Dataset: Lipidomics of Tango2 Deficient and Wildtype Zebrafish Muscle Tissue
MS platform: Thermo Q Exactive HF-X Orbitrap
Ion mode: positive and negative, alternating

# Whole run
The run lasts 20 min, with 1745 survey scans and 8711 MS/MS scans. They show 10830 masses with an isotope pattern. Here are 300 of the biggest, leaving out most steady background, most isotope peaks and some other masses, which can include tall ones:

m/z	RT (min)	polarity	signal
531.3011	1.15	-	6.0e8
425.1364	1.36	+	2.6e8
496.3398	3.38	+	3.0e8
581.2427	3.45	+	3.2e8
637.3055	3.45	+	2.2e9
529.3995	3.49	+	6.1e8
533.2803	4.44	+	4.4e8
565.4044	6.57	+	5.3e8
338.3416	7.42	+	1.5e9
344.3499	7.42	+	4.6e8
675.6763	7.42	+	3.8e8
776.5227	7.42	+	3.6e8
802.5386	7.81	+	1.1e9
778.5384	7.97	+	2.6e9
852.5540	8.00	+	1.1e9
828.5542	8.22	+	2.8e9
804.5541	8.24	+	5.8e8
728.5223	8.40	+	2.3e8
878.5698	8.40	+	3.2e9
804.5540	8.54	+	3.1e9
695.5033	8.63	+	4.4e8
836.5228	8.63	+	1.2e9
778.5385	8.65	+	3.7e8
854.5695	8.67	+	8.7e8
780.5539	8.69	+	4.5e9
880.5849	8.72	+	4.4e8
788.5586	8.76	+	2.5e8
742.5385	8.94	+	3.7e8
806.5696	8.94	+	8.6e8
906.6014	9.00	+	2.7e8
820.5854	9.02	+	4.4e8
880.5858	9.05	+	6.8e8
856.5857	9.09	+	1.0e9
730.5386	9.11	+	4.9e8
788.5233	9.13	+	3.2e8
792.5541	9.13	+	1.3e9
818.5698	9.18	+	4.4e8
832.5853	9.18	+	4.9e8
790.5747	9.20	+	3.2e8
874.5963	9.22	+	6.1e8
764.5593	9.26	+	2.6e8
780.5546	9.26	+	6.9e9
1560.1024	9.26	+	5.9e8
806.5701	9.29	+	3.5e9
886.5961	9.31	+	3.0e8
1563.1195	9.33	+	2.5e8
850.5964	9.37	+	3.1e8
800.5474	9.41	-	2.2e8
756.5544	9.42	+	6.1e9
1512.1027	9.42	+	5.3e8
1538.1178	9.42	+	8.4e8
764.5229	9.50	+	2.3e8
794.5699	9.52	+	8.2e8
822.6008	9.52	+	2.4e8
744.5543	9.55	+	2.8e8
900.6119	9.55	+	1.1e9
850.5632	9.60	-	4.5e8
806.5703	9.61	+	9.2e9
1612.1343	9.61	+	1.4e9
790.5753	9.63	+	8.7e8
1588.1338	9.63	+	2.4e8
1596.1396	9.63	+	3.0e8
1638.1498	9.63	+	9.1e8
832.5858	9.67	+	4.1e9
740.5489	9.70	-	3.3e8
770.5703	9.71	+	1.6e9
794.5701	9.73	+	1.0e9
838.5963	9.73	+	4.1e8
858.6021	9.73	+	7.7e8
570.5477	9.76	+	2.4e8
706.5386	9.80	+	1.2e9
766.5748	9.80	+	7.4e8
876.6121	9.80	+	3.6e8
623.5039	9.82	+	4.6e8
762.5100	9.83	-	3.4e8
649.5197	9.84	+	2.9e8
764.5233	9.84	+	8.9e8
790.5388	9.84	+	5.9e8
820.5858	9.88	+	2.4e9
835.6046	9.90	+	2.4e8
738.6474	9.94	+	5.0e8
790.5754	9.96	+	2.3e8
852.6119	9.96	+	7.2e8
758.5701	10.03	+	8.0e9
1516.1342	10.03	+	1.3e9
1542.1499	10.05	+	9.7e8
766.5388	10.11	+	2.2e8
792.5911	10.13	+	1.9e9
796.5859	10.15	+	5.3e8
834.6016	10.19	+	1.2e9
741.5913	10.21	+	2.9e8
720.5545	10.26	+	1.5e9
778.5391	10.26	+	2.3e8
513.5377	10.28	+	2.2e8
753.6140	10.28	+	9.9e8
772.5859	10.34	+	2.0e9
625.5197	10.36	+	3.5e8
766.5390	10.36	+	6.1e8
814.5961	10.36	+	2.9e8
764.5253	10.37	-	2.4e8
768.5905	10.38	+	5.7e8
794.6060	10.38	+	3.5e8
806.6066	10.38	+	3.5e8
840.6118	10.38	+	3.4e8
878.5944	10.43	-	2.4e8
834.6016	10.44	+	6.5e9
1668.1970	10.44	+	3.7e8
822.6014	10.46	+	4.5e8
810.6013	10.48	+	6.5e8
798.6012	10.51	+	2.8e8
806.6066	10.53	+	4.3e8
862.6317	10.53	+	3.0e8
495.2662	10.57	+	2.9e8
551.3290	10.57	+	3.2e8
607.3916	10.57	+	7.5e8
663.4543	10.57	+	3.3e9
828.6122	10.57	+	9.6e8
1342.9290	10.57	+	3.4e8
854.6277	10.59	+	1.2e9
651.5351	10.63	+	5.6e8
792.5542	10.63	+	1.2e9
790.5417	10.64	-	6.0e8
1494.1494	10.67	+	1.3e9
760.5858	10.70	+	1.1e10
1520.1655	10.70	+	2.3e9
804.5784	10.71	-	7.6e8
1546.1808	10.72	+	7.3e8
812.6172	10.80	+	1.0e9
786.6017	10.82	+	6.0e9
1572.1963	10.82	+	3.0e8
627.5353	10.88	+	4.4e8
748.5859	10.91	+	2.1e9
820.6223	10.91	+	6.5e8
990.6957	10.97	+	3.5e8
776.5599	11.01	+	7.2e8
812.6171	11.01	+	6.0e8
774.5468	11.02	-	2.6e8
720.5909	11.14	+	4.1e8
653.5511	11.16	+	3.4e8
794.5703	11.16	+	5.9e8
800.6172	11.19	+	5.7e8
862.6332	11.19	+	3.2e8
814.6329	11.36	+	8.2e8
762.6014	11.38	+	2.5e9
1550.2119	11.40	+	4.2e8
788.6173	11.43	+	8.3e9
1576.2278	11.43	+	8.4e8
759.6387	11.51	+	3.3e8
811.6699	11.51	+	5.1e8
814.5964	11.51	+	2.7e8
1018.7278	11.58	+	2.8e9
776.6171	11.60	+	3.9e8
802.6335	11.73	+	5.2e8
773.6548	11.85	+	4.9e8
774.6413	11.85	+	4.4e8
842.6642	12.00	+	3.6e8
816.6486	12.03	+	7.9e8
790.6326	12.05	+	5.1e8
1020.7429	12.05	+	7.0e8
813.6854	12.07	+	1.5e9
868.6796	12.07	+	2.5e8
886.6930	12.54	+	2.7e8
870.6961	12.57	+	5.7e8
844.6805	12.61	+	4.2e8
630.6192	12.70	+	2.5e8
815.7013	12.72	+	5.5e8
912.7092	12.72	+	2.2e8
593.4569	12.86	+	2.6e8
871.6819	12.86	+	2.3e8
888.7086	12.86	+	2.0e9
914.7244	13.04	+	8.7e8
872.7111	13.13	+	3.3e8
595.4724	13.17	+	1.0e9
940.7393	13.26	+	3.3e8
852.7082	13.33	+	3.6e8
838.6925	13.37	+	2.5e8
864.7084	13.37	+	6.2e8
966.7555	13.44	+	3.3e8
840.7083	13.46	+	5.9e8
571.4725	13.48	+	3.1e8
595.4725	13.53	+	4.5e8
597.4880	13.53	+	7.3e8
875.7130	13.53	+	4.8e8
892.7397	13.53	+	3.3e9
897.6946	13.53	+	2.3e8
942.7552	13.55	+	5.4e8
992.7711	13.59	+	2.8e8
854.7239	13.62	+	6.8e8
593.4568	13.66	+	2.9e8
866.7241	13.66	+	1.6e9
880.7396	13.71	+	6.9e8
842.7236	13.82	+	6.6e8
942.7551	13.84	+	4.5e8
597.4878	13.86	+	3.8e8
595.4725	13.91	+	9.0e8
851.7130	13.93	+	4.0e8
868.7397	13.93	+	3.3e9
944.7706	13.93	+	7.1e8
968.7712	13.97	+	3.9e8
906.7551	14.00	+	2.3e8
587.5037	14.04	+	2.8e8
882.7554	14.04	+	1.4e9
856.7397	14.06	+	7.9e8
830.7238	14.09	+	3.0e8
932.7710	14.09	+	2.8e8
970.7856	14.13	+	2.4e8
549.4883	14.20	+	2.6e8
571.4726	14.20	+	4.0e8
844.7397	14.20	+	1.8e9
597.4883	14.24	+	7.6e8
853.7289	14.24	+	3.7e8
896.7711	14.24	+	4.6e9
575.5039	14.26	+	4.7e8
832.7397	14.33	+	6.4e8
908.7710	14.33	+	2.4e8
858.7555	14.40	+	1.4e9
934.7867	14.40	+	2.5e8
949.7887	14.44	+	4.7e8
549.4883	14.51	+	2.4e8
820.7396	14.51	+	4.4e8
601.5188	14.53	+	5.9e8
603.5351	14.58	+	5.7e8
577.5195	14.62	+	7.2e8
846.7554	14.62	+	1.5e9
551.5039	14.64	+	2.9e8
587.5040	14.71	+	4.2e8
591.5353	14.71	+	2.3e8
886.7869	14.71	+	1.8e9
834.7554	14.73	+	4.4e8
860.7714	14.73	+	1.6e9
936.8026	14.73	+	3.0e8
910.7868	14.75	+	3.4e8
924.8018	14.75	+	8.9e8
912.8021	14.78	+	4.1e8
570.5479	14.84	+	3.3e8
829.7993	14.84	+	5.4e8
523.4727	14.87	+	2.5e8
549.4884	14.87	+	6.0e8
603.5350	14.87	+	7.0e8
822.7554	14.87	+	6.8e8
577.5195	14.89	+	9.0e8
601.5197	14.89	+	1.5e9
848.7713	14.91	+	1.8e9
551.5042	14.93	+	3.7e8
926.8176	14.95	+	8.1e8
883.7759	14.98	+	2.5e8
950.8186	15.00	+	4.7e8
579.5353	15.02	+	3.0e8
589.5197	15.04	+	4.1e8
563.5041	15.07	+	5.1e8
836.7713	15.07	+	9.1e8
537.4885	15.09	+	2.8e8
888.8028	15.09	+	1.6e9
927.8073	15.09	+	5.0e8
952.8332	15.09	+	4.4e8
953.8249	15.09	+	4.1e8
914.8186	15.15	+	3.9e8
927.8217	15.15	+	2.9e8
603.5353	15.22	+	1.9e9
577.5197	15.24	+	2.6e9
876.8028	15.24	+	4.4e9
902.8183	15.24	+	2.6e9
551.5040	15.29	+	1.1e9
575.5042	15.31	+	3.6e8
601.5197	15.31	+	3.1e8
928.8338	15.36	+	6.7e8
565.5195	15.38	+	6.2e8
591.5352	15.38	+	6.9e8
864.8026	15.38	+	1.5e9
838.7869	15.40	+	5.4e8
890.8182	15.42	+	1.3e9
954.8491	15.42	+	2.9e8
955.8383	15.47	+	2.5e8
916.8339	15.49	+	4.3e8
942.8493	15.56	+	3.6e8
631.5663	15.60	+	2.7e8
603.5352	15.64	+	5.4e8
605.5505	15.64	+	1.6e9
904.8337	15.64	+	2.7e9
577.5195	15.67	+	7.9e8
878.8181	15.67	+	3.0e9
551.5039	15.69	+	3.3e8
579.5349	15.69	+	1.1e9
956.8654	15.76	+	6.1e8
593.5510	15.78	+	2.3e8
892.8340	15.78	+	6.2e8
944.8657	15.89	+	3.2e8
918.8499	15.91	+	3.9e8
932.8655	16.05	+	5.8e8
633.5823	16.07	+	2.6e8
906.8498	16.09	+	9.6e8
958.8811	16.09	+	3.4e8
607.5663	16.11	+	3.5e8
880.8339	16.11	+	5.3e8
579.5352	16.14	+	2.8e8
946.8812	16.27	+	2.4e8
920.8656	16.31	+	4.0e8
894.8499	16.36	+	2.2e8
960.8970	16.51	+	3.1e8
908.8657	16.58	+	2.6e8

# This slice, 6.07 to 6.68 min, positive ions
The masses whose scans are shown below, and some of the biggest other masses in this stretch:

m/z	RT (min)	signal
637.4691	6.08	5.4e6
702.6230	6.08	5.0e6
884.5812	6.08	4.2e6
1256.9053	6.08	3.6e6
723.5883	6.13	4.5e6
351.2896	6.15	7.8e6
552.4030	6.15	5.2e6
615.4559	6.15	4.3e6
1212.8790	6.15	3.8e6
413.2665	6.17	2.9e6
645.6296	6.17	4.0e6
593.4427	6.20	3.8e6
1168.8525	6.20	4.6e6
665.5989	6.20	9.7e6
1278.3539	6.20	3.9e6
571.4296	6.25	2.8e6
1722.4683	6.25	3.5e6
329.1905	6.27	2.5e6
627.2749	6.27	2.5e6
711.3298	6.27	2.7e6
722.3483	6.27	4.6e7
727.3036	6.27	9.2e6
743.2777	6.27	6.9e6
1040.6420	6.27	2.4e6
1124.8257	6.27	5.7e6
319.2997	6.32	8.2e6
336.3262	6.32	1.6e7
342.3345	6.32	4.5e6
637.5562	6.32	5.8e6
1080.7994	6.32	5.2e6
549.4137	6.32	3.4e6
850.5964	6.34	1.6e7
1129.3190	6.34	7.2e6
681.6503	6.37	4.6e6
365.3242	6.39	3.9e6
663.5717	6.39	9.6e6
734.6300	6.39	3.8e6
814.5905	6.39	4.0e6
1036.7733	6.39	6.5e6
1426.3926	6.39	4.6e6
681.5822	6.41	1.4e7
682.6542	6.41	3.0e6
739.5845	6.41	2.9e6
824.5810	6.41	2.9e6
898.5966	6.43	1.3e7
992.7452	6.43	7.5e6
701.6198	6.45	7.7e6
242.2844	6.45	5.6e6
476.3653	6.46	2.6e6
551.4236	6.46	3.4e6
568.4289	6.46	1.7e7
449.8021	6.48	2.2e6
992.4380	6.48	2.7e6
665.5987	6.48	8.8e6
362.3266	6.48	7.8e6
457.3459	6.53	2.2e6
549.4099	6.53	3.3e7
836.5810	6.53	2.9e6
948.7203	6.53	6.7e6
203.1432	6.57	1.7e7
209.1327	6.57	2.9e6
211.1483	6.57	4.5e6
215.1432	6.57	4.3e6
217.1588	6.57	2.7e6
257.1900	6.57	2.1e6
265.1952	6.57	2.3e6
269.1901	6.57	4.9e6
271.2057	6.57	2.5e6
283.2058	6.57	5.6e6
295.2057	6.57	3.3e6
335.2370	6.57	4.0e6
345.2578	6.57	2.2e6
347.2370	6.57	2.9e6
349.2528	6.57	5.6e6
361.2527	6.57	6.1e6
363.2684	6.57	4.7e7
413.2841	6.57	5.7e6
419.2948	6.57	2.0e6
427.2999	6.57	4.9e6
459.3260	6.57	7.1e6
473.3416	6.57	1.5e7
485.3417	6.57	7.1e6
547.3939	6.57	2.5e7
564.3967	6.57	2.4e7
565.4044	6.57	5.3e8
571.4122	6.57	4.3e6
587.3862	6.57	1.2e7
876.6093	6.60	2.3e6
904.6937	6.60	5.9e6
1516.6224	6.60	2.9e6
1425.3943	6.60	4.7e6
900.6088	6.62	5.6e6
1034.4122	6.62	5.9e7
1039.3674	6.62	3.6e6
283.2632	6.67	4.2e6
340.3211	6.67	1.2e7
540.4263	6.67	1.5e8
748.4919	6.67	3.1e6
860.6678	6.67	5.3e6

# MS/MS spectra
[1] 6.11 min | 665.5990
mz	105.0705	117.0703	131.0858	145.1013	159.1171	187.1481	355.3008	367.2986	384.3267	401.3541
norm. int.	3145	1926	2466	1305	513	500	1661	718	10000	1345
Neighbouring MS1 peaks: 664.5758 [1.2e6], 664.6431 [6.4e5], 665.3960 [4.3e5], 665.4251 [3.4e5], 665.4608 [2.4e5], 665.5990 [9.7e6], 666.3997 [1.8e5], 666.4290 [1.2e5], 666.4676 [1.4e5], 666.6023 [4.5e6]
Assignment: Ion formula probably C44H77N2O2+. Confidence 0.53.
Chance of each structure for C44H76N2O2 [M+H]+:
0.10 CCCCCCCCC=CCCCCCCCC(=O)NCc1cccc(CNC(=O)CCCCCCCC=CCCCCCCCC)c1
0.05 CCCCCCCCC=CCCCCCCCC(=O)NCc1ccc(CNC(=O)CCCCCCCC=CCCCCCCCC)cc1
0.85 not listed
Assigned peaks:
m/z 105.0705 C8H9+
m/z 117.0703 C9H9+
m/z 131.0858 C10H11+
m/z 145.1013 C11H13+
m/z 159.1171 C12H15+
m/z 187.1481 C14H19+
m/z 355.3008 C25H39O+
m/z 384.3267 C26H42NO+
m/z 401.3541 C26H45N2O+

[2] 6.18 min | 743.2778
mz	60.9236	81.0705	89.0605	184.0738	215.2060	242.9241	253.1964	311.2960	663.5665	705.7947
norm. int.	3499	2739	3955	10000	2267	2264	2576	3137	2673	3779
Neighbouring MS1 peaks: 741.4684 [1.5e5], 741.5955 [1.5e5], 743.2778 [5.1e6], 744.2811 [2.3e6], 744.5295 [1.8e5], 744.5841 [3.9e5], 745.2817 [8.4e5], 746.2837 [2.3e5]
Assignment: Low-mass fragments fit 89.0605 C4H9O2+, 81.0705 C6H9+. Possible markers: 89.0605 (polyethylene glycol unit).

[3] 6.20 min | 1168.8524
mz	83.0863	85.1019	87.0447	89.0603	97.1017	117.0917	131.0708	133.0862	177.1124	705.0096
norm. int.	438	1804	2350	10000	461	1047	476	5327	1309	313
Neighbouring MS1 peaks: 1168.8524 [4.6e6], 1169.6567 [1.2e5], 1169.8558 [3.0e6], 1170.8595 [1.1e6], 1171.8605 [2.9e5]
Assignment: Tentatively CCCCCCCCCCCCCCCCCCOCCOCCOCCOCCOCCOCCOCCOCCOCCOCCOCCOCCOCCOCCOCCOCCOCCOCCOCCOCCO or a related isomer (C58H118O21, [M+NH4]+). Confidence 0.52.
Assigned peaks:
m/z 83.0863 C6H11+
m/z 85.1019 C6H13+
m/z 87.0447 C4H7O2+
m/z 89.0603 C4H9O2+
m/z 97.1017 C7H13+
m/z 117.0917 C6H13O2+
m/z 131.0708 C6H11O3+
m/z 133.0862 C6H13O3+
m/z 177.1124 C8H17O4+

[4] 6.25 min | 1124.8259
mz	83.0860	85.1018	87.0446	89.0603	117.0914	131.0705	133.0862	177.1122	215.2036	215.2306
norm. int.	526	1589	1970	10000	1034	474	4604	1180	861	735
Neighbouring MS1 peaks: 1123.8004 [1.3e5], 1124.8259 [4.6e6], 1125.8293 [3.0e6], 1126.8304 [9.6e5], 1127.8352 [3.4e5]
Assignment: Tentatively CCCCCCCCCCCCCCCCCCOCCOCCOCCOCCOCCOCCOCCOCCOCCOCCOCCOCCOCCOCCOCCOCCOCCOCCOCCO or a related isomer (C56H114O20, [M+NH4]+). Confidence 0.51.
Chance of each structure for C56H114O20 [M+NH4]+:
0.41 CCCCCCCCCCCCCCCCCCOCCOCCOCCOCCOCCOCCOCCOCCOCCOCCOCCOCCOCCOCCOCCOCCOCCOCCOCCO
0.59 not listed
Assigned peaks:
m/z 83.0860 C6H11+
m/z 85.1018 C6H13+
m/z 87.0446 C4H7O2+
m/z 89.0603 C4H9O2+
m/z 117.0914 C6H13O2+
m/z 131.0705 C6H11O3+
m/z 133.0862 C6H13O3+
m/z 177.1122 C8H17O4+

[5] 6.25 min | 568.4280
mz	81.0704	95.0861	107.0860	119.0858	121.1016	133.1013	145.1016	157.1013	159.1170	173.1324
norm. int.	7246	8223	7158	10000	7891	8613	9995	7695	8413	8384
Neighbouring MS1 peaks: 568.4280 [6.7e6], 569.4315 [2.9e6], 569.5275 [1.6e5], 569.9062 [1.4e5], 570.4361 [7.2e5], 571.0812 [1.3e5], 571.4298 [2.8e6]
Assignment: Low-mass fragments fit 159.1170 C12H15+, 157.1013 C12H13+, 145.1016 C11H13+, 133.1013 C10H13+, 121.1016 C9H13+, 119.0858 C9H11+, 107.0860 C8H11+, 95.0861 C7H11+, 81.0704 C6H9+.

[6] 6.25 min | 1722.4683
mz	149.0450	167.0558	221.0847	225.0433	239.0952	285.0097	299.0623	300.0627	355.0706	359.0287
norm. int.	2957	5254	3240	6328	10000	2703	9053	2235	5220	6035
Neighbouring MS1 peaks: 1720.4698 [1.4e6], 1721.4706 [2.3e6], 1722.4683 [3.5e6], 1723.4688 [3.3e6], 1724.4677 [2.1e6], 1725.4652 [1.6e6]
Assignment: Reads as siloxane background ion. Confidence 0.95.

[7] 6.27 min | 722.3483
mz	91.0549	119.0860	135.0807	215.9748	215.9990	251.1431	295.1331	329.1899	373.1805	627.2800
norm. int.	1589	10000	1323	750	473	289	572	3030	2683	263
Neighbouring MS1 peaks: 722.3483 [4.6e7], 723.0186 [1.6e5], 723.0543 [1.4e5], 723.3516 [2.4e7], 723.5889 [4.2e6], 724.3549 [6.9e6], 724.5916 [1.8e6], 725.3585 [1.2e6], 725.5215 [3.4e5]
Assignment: Tentatively CC(C)(c1ccccc1)c1ccc(OC(=O)Oc2ccc(C(C)(C)c3ccc(OC(=O)Oc4ccc(C(C)(C)c5ccccc5)cc4)cc3)cc2)cc1 (C47H44O6, [M+NH4]+). Confidence 0.56.
Chance of each structure for C47H44O6 [M+NH4]+:
0.56 CC(C)(c1ccccc1)c1ccc(OC(=O)Oc2ccc(C(C)(C)c3ccc(OC(=O)Oc4ccc(C(C)(C)c5ccccc5)cc4)cc3)cc2)cc1
0.44 not listed
Assigned peaks:
m/z 91.0549 C7H7+
m/z 119.0860 C9H11+
m/z 135.0807 C9H11O+
m/z 295.1331 C19H19O3+
m/z 373.1805 C25H25O3+

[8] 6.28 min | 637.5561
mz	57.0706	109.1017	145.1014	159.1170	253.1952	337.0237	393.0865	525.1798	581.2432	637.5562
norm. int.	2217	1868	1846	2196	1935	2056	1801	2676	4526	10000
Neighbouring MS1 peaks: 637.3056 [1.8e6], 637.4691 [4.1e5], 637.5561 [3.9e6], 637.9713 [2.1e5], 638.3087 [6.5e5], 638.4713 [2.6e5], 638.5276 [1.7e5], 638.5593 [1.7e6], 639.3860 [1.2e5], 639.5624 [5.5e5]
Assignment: Ion formula probably C43H73O3+. This ion alone may not settle the call. Confidence 0.89.
Assigned peaks:
m/z 57.0706 C4H9+
m/z 109.1017 C8H13+
m/z 145.1014 C11H13+
m/z 159.1170 C12H15+
m/z 253.1952 C19H25+
m/z 637.5562 precursor

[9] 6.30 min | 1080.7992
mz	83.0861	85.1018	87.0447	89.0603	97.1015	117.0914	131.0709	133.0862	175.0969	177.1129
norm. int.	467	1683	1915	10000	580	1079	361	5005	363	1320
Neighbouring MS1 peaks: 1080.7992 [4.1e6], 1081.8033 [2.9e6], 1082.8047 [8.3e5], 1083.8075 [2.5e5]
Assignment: Likely formula C54H110O19 ([M+NH4]+, ion C54H114NO19+). Confidence 0.88. Class: Organooxygen compounds.
Chance of each structure for C54H110O19 [M+NH4]+:
0.48 CCCCCCCCCCCCCCCCCCOCCOCCOCCOCCOCCOCCOCCOCCOCCOCCOCCOCCOCCOCCOCCOCCOCCOCCO
0.52 not listed
Assigned peaks:
m/z 83.0861 C6H11+
m/z 85.1018 C6H13+
m/z 87.0447 C4H7O2+
m/z 89.0603 C4H9O2+
m/z 97.1015 C7H13+
m/z 117.0914 C6H13O2+
m/z 133.0862 C6H13O3+
m/z 177.1129 C8H17O4+

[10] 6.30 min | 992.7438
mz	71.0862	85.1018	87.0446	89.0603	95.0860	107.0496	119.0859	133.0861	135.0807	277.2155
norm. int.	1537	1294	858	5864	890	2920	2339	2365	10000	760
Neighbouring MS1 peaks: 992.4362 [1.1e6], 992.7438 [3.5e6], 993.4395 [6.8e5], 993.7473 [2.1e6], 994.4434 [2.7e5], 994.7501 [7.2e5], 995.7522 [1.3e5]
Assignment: Low-mass fragments fit 135.0807 C9H11O+, 133.0861 C6H13O3+, 119.0859 C9H11+, 107.0496 C7H7O+, 95.0860 C7H11+, 89.0603 C4H9O2+, 87.0446 C4H7O2+, 85.1018 C6H13+, 71.0862 C5H11+. Possible markers: 133.0861 (polyethylene glycol unit), 89.0603 (polyethylene glycol unit).

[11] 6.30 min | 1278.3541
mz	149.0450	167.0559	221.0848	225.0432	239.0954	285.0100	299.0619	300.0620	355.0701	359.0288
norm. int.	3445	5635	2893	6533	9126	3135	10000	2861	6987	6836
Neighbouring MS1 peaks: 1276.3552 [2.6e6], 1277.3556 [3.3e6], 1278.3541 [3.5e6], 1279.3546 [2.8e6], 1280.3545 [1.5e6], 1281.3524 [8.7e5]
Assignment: Low-mass fragments fit 149.0450 C5H9O5+.

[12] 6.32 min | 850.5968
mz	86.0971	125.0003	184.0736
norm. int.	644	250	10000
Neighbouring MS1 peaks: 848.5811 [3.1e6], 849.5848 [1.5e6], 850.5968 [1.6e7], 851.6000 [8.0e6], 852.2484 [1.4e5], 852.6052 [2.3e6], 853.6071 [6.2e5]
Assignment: Likely formula C48H84NO9P ([M+H]+, ion C48H85NO9P+). Confidence 0.89.
Assigned peaks:
m/z 86.0971 C5H12N+
m/z 184.0736 C5H15NO4P+

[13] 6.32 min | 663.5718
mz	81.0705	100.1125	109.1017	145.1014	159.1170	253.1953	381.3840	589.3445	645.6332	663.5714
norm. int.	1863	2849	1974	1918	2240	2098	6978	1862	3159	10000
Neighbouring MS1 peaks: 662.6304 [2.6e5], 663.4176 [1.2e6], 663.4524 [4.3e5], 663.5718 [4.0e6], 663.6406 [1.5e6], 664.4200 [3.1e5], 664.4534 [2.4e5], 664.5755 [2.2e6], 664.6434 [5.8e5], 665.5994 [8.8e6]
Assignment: Low-mass fragments fit 159.1170 C12H15+, 145.1014 C11H13+, 109.1017 C8H13+, 100.1125 C6H14N+, 81.0705 C6H9+.

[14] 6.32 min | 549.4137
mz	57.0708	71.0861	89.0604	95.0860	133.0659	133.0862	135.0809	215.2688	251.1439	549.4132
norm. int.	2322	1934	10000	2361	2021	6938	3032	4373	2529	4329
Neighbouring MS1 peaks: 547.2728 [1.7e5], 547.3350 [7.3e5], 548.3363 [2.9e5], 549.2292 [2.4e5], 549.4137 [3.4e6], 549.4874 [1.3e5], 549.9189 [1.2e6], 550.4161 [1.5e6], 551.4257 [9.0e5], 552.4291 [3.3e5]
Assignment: Ion formula probably C31H58NaO6+. The call may need more than this one scan. Confidence 0.66.
Assigned peaks:
m/z 57.0708 C4H9+
m/z 71.0861 C5H11+
m/z 95.0860 C7H11+
m/z 133.0659 C9H9O+
m/z 135.0809 C9H11O+
m/z 549.4132 precursor

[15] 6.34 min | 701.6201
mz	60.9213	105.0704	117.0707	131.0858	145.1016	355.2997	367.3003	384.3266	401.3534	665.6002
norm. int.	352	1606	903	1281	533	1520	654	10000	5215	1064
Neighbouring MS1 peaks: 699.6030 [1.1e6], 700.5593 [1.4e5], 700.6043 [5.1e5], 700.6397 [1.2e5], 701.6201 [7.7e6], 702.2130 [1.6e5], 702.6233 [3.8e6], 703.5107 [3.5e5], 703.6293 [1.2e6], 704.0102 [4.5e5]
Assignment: Ion formula probably C44H81N2O4+. Confidence 0.67.
Chance of each structure for C44H80N2O4 [M+H]+:
0.43 CCCCCCC(O)CCCCCCCCCCC(=O)NCc1cccc(CNC(=O)CCCCCCCCCCC(O)CCCCCC)c1
0.57 not listed
Assigned peaks:
m/z 105.0704 C8H9+
m/z 117.0707 C9H9+
m/z 131.0858 C10H11+
m/z 145.1016 C11H13+
m/z 367.3003 C26H39O+
m/z 384.3266 C26H42NO+
m/z 401.3534 C26H45N2O+
m/z 665.6002 C44H77N2O2+

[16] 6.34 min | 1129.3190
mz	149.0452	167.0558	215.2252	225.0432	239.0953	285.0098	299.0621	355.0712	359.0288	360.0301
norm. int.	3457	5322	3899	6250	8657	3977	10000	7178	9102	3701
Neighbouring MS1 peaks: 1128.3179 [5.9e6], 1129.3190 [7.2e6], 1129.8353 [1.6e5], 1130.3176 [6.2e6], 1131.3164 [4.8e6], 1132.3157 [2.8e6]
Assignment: Low-mass fragments fit 149.0452 C5H9O5+.

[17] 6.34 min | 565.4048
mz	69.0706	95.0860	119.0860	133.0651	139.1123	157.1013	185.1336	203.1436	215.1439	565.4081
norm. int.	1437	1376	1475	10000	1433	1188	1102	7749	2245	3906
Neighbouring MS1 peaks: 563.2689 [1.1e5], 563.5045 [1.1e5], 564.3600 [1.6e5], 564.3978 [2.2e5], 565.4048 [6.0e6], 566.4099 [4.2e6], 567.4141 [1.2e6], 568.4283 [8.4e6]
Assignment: Canthaxanthin (Euglenanone), C40H52O2, [M+H]+, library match (level 2). SMILES CC(C=CC=C(C)C=CC1=C(C)C(=O)CCC1(C)C)=CC=CC=C(C)C=CC=C(C)C=CC1=C(C)C(=O)CCC1(C)C Regioisomers cannot be ruled out by MS2.
Assigned peaks:
m/z 69.0706 C5H9+
m/z 95.0860 C7H11+
m/z 119.0860 C9H11+
m/z 133.0651 C9H9O+
m/z 139.1123 C9H15O+
m/z 157.1013 C12H13+
m/z 185.1336 C14H17+
m/z 203.1436 C14H19O+
m/z 215.1439 C15H19O+
m/z 565.4081 precursor

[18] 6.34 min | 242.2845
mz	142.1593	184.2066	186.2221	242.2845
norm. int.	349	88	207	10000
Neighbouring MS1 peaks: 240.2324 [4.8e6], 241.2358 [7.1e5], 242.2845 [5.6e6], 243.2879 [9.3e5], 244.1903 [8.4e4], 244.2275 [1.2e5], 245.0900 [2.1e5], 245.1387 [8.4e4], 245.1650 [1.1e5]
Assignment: Tentatively Tetrabutylammonium, CCCC[N+](CCCC)(CCCC)CCCC (C16H36N, [M]+). Confidence 0.54. Class: Organonitrogen compounds.
Chance of each structure for C16H36N [M]+:
0.54 Tetrabutylammonium, CCCC[N+](CCCC)(CCCC)CCCC
0.46 not listed
Assigned peaks:
m/z 142.1593 C9H20N+
m/z 184.2066 C12H26N+
m/z 186.2221 C12H28N+
m/z 242.2845 precursor

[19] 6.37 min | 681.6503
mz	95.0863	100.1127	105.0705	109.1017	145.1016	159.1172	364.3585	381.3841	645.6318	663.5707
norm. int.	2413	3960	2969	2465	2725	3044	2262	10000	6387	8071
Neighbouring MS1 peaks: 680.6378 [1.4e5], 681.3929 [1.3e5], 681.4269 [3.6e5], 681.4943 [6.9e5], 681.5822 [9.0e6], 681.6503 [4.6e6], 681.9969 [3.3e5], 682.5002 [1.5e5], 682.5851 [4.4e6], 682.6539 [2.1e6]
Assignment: Likely formula C42H84N2O4 ([M+H]+, ion C42H85N2O4+). A better scan would help confirm this. Confidence 0.72. The spectrum may be mixed.
Chance of each structure for C42H84N2O4 [M+H]+:
0.15 CCCCCCC(O)CCCCCCCCCCC(=O)NCCCCCCNC(=O)CCCCCCCCCCC(O)CCCCCC
0.85 not listed
Assigned peaks:
m/z 95.0863 C7H11+
m/z 100.1127 C6H14N+
m/z 105.0705 C8H9+
m/z 109.1017 C8H13+
m/z 145.1016 C11H13+
m/z 159.1172 C12H15+
m/z 364.3585 C24H46NO+
m/z 645.6318 C42H81N2O2+

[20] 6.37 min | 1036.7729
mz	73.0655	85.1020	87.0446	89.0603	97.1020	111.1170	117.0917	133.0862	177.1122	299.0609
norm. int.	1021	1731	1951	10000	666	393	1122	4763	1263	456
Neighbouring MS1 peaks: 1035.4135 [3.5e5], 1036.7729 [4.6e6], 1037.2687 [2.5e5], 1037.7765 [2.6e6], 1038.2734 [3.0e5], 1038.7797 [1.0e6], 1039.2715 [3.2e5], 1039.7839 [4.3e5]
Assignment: Likely formula C52H106O18 ([M+NH4]+, ion C52H110NO18+). Confidence 0.82.
Chance of each structure for C52H106O18 [M+NH4]+:
0.48 CCCCCCCCCCCCCCCCCCOCCOCCOCCOCCOCCOCCOCCOCCOCCOCCOCCOCCOCCOCCOCCOCCOCCO
0.52 not listed
Assigned peaks:
m/z 73.0655 C4H9O+
m/z 85.1020 C6H13+
m/z 87.0446 C4H7O2+
m/z 89.0603 C4H9O2+
m/z 97.1020 C7H13+
m/z 117.0917 C6H13O2+
m/z 133.0862 C6H13O3+
m/z 177.1122 C8H17O4+

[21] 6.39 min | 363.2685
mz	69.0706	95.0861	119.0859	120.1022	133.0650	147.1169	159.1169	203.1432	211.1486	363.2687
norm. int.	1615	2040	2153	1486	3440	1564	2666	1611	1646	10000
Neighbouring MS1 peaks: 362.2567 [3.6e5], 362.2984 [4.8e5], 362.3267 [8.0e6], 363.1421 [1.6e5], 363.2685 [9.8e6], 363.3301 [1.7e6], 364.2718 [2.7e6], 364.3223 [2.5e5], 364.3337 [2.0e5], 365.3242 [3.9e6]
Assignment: Likely formula C26H34O ([M+H]+, ion C26H35O+). Confidence 0.80.
Chance of each structure:
0.17 C=CC(C)=CC=CC=C(C)C=CC=C(C)C=CC1=C(C)C(=O)CCC1(C)C as [M+H]+ (in silico)
0.04 C=CC(C)=CC=CC=C(C)C=CC=C(C)C=CC12OC1(C)CC(O)CC2(C)C as [M+H-H2O]+
0.79 not listed
Assigned peaks:
m/z 69.0706 C5H9+
m/z 95.0861 C7H11+
m/z 119.0859 C9H11+
m/z 133.0650 C9H9O+
m/z 147.1169 C11H15+
m/z 159.1169 C12H15+
m/z 203.1432 C14H19O+
m/z 211.1486 C16H19+
m/z 363.2687 precursor

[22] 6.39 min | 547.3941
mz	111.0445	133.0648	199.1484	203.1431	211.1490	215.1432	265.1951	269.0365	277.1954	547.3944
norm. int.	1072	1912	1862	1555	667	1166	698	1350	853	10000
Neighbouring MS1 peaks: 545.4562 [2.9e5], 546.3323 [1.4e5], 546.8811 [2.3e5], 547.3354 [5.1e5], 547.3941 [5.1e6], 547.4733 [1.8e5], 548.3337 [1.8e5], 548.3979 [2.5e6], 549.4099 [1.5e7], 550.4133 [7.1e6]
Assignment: Likely formula C40H50O ([M+H]+, ion C40H51O+). Confidence 0.74. Class: Prenol lipids.
Assigned peaks:
m/z 133.0648 C9H9O+
m/z 199.1484 C15H19+
m/z 203.1431 C14H19O+
m/z 211.1490 C16H19+
m/z 215.1432 C15H19O+
m/z 277.1954 C21H25+
m/z 547.3944 precursor

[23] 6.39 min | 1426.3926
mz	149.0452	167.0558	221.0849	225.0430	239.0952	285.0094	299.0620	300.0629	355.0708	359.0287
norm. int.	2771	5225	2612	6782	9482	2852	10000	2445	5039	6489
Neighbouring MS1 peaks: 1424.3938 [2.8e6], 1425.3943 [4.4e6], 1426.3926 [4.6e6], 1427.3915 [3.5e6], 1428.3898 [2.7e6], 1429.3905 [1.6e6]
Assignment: Reads as siloxane background ion. Confidence 0.95.

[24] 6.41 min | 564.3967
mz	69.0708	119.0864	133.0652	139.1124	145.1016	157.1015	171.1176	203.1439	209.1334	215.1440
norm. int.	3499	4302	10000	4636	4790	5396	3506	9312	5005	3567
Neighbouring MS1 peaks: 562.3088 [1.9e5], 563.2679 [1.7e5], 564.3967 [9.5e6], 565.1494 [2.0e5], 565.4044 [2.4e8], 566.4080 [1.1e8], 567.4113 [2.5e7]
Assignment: Low-mass fragments fit 171.1176 C13H15+, 157.1015 C12H13+, 145.1016 C11H13+, 139.1124 C9H15O+, 119.0864 C9H11+.

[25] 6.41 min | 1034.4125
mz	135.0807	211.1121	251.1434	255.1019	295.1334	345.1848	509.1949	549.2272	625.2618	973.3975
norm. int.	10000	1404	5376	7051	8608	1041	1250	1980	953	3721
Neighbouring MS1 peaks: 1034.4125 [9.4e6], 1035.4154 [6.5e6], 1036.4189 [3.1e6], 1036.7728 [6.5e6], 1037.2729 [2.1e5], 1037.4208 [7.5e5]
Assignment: Low-mass fragments fit 135.0807 C9H11O+.

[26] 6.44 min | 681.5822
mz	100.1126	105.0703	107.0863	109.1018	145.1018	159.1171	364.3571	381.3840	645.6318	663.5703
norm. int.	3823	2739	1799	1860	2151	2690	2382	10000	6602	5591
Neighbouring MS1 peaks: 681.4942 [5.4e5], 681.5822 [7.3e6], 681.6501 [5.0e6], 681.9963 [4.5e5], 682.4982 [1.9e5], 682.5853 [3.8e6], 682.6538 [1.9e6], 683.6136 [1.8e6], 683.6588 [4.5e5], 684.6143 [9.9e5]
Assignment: Ion formula probably C45H77O4+. This ion alone may not settle the call.

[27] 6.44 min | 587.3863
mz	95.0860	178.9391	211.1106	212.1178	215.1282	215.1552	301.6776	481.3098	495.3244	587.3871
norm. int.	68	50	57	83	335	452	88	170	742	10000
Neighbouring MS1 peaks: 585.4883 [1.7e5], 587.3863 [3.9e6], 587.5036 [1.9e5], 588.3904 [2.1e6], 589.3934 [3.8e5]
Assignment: Comes out with scan 17, and together they fit one molecule, C40H52O2, as [M+H]+ there and [M+Na]+ here. Tentatively Canthaxanthin (Euglenanone), CC(C=CC=C(C)C=CC1=C(C)C(=O)CCC1(C)C)=CC=CC=C(C)C=CC=C(C)C=CC1=C(C)C(=O)CCC1(C)C (C40H52O2, [M+Na]+). This ion alone may not settle the call. Confidence 0.69.
Assigned peaks:
m/z 95.0860 C7H11+
m/z 211.1106 C13H16NaO+
m/z 212.1178 C13H17NaO+•
m/z 481.3098 C32H42NaO2+
m/z 495.3244 C33H44NaO2+
m/z 587.3871 precursor

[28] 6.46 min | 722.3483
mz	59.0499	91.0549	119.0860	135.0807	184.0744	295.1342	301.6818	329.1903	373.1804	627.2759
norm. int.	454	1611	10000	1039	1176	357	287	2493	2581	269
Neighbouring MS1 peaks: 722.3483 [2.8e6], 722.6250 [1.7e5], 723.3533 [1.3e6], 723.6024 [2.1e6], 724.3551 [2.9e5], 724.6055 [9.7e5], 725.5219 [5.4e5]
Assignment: Tentatively CC(C)(c1ccccc1)c1ccc(OC(=O)Oc2ccc(C(C)(C)c3ccc(OC(=O)Oc4ccc(C(C)(C)c5ccccc5)cc4)cc3)cc2)cc1 (C47H44O6, [M+NH4]+). Confidence 0.56.
Chance of each structure for C47H44O6 [M+NH4]+:
0.56 CC(C)(c1ccccc1)c1ccc(OC(=O)Oc2ccc(C(C)(C)c3ccc(OC(=O)Oc4ccc(C(C)(C)c5ccccc5)cc4)cc3)cc2)cc1
0.44 not listed
Assigned peaks:
m/z 59.0499 C3H7O+
m/z 91.0549 C7H7+
m/z 119.0860 C9H11+
m/z 135.0807 C9H11O+
m/z 329.1903 C24H25O+
m/z 373.1804 C25H25O3+

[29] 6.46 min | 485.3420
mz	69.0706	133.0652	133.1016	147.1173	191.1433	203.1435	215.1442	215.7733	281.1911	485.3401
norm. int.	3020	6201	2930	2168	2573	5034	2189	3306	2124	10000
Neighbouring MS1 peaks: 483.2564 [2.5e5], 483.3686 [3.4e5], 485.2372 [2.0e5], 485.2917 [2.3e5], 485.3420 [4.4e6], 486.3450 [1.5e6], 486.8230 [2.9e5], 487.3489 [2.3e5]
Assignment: Low-mass fragments fit 147.1173 C11H15+, 133.1016 C10H13+, 69.0706 C5H9+.

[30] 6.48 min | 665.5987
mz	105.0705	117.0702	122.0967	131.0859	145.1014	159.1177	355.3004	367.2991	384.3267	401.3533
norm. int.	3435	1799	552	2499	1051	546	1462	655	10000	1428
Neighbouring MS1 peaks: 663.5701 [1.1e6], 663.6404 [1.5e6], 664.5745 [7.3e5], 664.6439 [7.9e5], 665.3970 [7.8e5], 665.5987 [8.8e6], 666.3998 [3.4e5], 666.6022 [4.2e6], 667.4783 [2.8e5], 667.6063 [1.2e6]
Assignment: Ion formula probably C44H77N2O2+. Confidence 0.53.
Chance of each structure for C44H76N2O2 [M+H]+:
0.10 CCCCCCCCC=CCCCCCCCC(=O)NCc1cccc(CNC(=O)CCCCCCCC=CCCCCCCCC)c1
0.05 CCCCCCCCC=CCCCCCCCC(=O)NCc1ccc(CNC(=O)CCCCCCCC=CCCCCCCCC)cc1
0.85 not listed
Assigned peaks:
m/z 105.0705 C8H9+
m/z 117.0702 C9H9+
m/z 122.0967 C8H12N+
m/z 131.0859 C10H11+
m/z 145.1014 C11H13+
m/z 159.1177 C12H15+
m/z 355.3004 C25H39O+
m/z 384.3267 C26H42NO+
m/z 401.3533 C26H45N2O+

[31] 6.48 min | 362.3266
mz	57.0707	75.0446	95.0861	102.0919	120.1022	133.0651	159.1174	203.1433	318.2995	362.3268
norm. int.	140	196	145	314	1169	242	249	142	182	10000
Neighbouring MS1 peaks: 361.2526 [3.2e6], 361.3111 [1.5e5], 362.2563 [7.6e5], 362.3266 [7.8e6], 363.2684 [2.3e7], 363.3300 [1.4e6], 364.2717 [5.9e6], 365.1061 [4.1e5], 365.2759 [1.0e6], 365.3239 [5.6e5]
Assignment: Ion formula probably C20H44NO4+. Confidence 0.70.
Chance of each structure for C20H44NO4 [M]+:
0.24 CCCCCCCCCCCCOCC(O)C[N+](C)(CCO)CCO
0.76 not listed
Assigned peaks:
m/z 57.0707 C4H9+
m/z 75.0446 C3H7O2+
m/z 95.0861 C7H11+
m/z 102.0919 C5H12NO+
m/z 120.1022 C5H14NO2+
m/z 159.1174 C12H15+
m/z 362.3268 precursor

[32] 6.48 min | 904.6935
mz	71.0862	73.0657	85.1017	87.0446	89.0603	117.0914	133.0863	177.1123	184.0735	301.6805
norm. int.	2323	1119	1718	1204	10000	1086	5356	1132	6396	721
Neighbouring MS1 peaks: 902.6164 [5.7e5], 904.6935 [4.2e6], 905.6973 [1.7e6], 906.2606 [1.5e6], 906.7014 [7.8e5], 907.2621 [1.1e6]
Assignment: Low-mass fragments fit 133.0863 C6H13O3+, 117.0914 C6H13O2+, 89.0603 C4H9O2+, 87.0446 C4H7O2+, 85.1017 C6H13+, 71.0862 C5H11+. Possible markers: 133.0863 (polyethylene glycol unit), 89.0603 (polyethylene glycol unit).

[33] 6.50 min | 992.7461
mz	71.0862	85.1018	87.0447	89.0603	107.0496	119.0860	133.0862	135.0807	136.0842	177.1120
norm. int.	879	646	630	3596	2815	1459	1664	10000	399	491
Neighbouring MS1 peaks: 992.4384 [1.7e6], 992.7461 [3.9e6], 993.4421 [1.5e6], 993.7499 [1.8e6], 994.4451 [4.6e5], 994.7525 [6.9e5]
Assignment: Ion formula probably C50H106NO17+. The call may need more than this one scan. Confidence 0.77.
Chance of each structure for C50H102O17 [M+NH4]+:
0.37 CCCCCCCCCCCCCCCCCCOCCOCCOCCOCCOCCOCCOCCOCCOCCOCCOCCOCCOCCOCCOCCOCCO
0.03 CC(C)CCCCCCCCCCCCCCCOCCOCCOCCOCCOCCOCCOCCOCCOCCOCCOCCOCCOCCOCCOCCOCCO
0.60 not listed
Assigned peaks:
m/z 71.0862 C5H11+
m/z 85.1018 C6H13+
m/z 87.0447 C4H7O2+
m/z 89.0603 C4H9O2+
m/z 107.0496 C7H7O+
m/z 119.0860 C9H11+
m/z 133.0862 C6H13O3+
m/z 135.0807 C9H11O+
m/z 177.1120 C8H17O4+

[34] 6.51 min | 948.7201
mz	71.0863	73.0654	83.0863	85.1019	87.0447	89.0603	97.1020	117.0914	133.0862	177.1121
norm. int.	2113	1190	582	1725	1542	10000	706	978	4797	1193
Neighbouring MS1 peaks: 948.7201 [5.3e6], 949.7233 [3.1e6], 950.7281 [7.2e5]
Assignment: Likely formula C48H98O16 ([M+NH4]+, ion C48H102NO16+). Confidence 0.86.
Chance of each structure for C48H98O16 [M+NH4]+:
0.48 CCCCCCCCCCCCCCCCCCOCCOCCOCCOCCOCCOCCOCCOCCOCCOCCOCCOCCOCCOCCOCCO
0.52 not listed
Assigned peaks:
m/z 71.0863 C5H11+
m/z 73.0654 C4H9O+
m/z 83.0863 C6H11+
m/z 85.1019 C6H13+
m/z 87.0447 C4H7O2+
m/z 89.0603 C4H9O2+
m/z 97.1020 C7H13+
m/z 117.0914 C6H13O2+
m/z 133.0862 C6H13O3+
m/z 177.1121 C8H17O4+

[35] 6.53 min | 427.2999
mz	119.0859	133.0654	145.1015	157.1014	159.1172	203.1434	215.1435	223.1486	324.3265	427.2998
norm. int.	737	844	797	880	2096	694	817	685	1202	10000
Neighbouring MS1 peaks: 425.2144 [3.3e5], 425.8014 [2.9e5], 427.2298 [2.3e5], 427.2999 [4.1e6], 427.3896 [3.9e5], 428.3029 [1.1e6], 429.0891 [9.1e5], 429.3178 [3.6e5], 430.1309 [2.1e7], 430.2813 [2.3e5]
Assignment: Low-mass fragments fit 159.1172 C12H15+, 157.1014 C12H13+, 145.1015 C11H13+, 119.0859 C9H11+.

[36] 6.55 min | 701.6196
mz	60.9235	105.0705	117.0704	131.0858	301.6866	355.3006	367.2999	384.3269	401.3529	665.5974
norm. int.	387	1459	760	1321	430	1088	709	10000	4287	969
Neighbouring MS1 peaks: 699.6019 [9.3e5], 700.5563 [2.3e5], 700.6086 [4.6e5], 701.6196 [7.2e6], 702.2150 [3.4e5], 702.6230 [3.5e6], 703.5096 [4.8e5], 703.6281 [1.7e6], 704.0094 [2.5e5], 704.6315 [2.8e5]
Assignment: Ion formula probably C44H81N2O4+. Confidence 0.67.
Chance of each structure for C44H80N2O4 [M+H]+:
0.43 CCCCCCC(O)CCCCCCCCCCC(=O)NCc1cccc(CNC(=O)CCCCCCCCCCC(O)CCCCCC)c1
0.57 not listed
Assigned peaks:
m/z 105.0705 C8H9+
m/z 117.0704 C9H9+
m/z 131.0858 C10H11+
m/z 355.3006 C25H39O+
m/z 367.2999 C26H39O+
m/z 384.3269 C26H42NO+

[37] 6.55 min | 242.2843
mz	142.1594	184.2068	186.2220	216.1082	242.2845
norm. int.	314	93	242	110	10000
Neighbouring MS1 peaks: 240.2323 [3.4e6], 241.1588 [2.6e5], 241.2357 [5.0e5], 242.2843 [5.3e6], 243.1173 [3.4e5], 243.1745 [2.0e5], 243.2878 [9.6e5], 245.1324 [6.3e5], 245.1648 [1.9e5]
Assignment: [M]+ of C16H36N, probably Tetrabutylammonium, CCCC[N+](CCCC)(CCCC)CCCC. Confidence 0.81.
Chance of each structure for C16H36N [M]+:
0.81 Tetrabutylammonium, CCCC[N+](CCCC)(CCCC)CCCC
0.19 not listed
Assigned peaks:
m/z 142.1594 C9H20N+
m/z 184.2068 C12H26N+
m/z 186.2220 C12H28N+
m/z 242.2845 precursor

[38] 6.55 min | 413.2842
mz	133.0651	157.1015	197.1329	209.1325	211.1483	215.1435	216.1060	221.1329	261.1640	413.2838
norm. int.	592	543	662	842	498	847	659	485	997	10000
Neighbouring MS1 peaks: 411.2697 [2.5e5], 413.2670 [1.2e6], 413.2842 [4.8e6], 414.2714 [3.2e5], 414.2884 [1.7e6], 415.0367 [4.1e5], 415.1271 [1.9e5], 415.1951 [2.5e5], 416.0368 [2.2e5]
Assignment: Low-mass fragments fit 157.1015 C12H13+.

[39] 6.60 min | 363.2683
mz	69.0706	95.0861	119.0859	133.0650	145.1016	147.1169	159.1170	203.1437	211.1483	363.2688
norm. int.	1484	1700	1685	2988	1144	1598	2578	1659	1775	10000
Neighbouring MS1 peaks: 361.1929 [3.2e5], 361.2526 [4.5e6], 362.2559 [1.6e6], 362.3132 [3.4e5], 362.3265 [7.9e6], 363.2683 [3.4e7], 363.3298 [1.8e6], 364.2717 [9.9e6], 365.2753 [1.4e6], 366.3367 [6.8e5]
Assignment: Likely formula C26H34O ([M+H]+, ion C26H35O+). Confidence 0.80.
Chance of each structure:
0.17 C=CC(C)=CC=CC=C(C)C=CC=C(C)C=CC1=C(C)C(=O)CCC1(C)C as [M+H]+ (in silico)
0.04 C=CC(C)=CC=CC=C(C)C=CC=C(C)C=CC12OC1(C)CC(O)CC2(C)C as [M+H-H2O]+
0.79 not listed
Assigned peaks:
m/z 69.0706 C5H9+
m/z 95.0861 C7H11+
m/z 119.0859 C9H11+
m/z 133.0650 C9H9O+
m/z 145.1016 C11H13+
m/z 147.1169 C11H15+
m/z 159.1170 C12H15+
m/z 203.1437 C14H19O+
m/z 211.1483 C16H19+
m/z 363.2688 precursor

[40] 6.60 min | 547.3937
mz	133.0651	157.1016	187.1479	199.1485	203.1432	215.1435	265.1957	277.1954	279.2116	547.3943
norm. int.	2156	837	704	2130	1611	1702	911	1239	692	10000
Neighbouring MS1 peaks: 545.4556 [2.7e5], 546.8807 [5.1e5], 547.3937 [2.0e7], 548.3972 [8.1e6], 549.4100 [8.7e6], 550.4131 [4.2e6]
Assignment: Likely formula C40H50O ([M+H]+, ion C40H51O+). Confidence 0.73.
Assigned peaks:
m/z 133.0651 C9H9O+
m/z 157.1016 C12H13+
m/z 199.1485 C15H19+
m/z 203.1432 C14H19O+
m/z 215.1435 C15H19O+
m/z 265.1957 C20H25+
m/z 277.1954 C21H25+
m/z 279.2116 C21H27+
m/z 547.3943 precursor

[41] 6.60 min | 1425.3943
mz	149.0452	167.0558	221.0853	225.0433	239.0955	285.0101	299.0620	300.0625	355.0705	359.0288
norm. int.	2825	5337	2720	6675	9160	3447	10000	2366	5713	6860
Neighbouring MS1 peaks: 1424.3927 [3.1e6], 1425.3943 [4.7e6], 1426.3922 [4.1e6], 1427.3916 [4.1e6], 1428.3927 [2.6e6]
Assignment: Reads as siloxane background ion. Confidence 0.95.

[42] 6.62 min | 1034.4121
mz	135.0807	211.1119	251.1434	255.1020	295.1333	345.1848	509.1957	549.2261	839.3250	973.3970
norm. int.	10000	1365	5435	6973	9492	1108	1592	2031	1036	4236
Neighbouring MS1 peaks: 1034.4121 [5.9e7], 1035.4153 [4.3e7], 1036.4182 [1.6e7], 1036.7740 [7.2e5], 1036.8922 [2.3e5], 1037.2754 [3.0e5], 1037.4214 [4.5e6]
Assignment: Low-mass fragments fit 135.0807 C9H11O+.

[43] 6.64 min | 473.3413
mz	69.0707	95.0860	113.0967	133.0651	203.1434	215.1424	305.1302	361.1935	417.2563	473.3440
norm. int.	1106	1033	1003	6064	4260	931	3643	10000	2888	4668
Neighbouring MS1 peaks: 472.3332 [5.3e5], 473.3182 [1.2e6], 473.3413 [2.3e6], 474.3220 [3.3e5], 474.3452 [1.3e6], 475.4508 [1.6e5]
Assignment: Ion formula probably C33H45O2+.

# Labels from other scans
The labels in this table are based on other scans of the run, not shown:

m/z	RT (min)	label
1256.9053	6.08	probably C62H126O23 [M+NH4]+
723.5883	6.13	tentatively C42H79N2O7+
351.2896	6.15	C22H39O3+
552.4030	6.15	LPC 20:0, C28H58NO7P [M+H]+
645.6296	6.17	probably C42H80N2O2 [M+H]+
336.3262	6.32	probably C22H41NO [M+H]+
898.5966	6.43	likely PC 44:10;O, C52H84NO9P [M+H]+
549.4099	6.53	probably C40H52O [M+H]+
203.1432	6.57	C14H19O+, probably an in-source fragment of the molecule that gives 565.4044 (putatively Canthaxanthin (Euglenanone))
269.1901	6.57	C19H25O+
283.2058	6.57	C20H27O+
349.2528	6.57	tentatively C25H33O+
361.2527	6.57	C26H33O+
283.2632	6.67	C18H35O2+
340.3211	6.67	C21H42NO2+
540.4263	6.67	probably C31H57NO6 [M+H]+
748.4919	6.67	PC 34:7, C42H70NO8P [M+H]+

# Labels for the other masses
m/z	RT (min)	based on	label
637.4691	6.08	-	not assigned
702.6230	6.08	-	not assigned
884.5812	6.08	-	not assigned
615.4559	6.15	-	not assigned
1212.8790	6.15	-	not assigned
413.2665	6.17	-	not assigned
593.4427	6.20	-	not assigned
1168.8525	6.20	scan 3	tentatively CCCCCCCCCCCCCCCCCCOCCOCCOCCOCCOCCOCCOCCOCCOCCOCCOCCOCCOCCOCCOCCOCCOCCOCCOCCOCCO or an isomer, C58H118O21 [M+NH4]+, usually a lab contaminant
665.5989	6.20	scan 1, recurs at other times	tentatively C44H77N2O2+ (perhaps background, or a peak's tail)
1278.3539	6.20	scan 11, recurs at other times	not assigned (perhaps background, or a peak's tail)
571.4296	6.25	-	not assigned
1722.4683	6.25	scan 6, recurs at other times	probably a siloxane background ion (perhaps background, or a peak's tail)
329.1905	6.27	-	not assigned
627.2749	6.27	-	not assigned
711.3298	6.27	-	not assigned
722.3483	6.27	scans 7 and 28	tentatively CC(C)(c1ccccc1)c1ccc(OC(=O)Oc2ccc(C(C)(C)c3ccc(OC(=O)Oc4ccc(C(C)(C)c5ccccc5)cc4)cc3)cc2)cc1, C47H44O6 [M+NH4]+
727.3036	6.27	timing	probably [M+Na]+ of the molecule that gives 722.3483 (C47H44O6)
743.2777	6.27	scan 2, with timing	probably [M+K]+ of the molecule that gives 722.3483 (C47H44O6)
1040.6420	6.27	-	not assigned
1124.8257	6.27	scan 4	tentatively CCCCCCCCCCCCCCCCCCOCCOCCOCCOCCOCCOCCOCCOCCOCCOCCOCCOCCOCCOCCOCCOCCOCCOCCOCCO or an isomer, C56H114O20 [M+NH4]+, usually a lab contaminant
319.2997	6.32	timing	probably [M+H-NH3]+ of the molecule that gives 336.3262 (C22H41NO)
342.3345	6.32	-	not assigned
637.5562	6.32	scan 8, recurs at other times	tentatively C43H73O3+ (perhaps background, or a peak's tail)
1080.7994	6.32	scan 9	probably C54H110O19 [M+NH4]+
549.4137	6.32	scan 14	tentatively C31H58NaO6+
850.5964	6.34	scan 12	probably C48H84NO9P [M+H]+
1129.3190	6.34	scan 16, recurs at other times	not assigned (perhaps background, or a peak's tail)
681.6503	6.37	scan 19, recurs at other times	probably C42H84N2O4 [M+H]+ (the spectrum may be mixed) (perhaps background, or a peak's tail)
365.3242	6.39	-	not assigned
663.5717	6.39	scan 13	not assigned
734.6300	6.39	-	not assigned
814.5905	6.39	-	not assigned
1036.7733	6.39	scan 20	probably C52H106O18 [M+NH4]+
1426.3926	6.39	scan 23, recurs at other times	probably a siloxane background ion (perhaps background, or a peak's tail)
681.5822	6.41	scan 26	tentatively C45H77O4+
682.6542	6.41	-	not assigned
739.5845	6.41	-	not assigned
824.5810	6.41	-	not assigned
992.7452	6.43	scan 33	tentatively C50H106NO17+
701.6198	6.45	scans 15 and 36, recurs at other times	tentatively C44H81N2O4+ (perhaps background, or a peak's tail)
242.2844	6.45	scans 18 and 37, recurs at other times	likely Tetrabutylammonium, C16H36N [M]+, usually a lab contaminant (perhaps background, or a peak's tail)
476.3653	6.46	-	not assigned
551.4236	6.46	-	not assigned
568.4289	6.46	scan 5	not assigned
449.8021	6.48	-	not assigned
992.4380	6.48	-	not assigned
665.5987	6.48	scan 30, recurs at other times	tentatively C44H77N2O2+ (perhaps background, or a peak's tail)
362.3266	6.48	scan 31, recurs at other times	tentatively C20H44NO4+ (perhaps background, or a peak's tail)
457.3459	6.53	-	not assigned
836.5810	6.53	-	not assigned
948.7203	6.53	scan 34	probably C48H98O16 [M+NH4]+
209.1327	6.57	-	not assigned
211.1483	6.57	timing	probably an in-source fragment of the molecule that gives 363.2684 (C26H34O)
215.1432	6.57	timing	probably an in-source fragment of the molecule that gives 565.4044 (putatively Canthaxanthin (Euglenanone))
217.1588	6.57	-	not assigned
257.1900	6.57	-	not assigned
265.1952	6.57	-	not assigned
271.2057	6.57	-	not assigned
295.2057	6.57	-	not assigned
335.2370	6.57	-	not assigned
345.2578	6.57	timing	probably [M+H-H2O]+ of the molecule that gives 363.2684 (C26H34O)
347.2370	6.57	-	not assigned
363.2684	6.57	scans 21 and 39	probably C26H34O [M+H]+
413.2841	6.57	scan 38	not assigned
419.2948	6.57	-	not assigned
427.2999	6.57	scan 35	not assigned
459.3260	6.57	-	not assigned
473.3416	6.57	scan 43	tentatively C33H45O2+
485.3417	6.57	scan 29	not assigned
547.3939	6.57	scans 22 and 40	probably C40H50O [M+H]+
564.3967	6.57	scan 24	not assigned
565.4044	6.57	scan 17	putatively Canthaxanthin (Euglenanone), C40H52O2 [M+H]+
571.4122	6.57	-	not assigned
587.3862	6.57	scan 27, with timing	probably [M+Na]+ of the molecule that gives 565.4044 (putatively Canthaxanthin (Euglenanone))
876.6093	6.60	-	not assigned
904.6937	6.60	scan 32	not assigned
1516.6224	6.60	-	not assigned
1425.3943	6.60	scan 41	probably a siloxane background ion
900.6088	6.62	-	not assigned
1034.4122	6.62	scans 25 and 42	not assigned
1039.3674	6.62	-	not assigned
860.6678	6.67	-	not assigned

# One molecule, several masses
- At 6.27 min, 3 masses probably come from one molecule, tentatively CC(C)(c1ccccc1)c1ccc(OC(=O)Oc2ccc(C(C)(C)c3ccc(OC(=O)Oc4ccc(C(C)(C)c5ccccc5)cc4)cc3)cc2)cc1 (C47H44O6): 722.3483 [M+NH4]+, 727.3036 [M+Na]+ and 743.2777 [M+K]+.
- At 6.32 min, 2 masses probably come from one molecule, C22H41NO: 336.3262 [M+H]+ and 319.2997 [M+H-NH3]+.
- At 6.57 min, 4 masses probably come from one molecule, putatively Canthaxanthin (Euglenanone) (C40H52O2): 565.4044 [M+H]+, 587.3862 [M+Na]+, 203.1432 fragment and 215.1432 fragment.
- At 6.57 min, 3 masses probably come from one molecule, C26H34O: 363.2684 [M+H]+, 345.2578 [M+H-H2O]+ and 211.1483 fragment.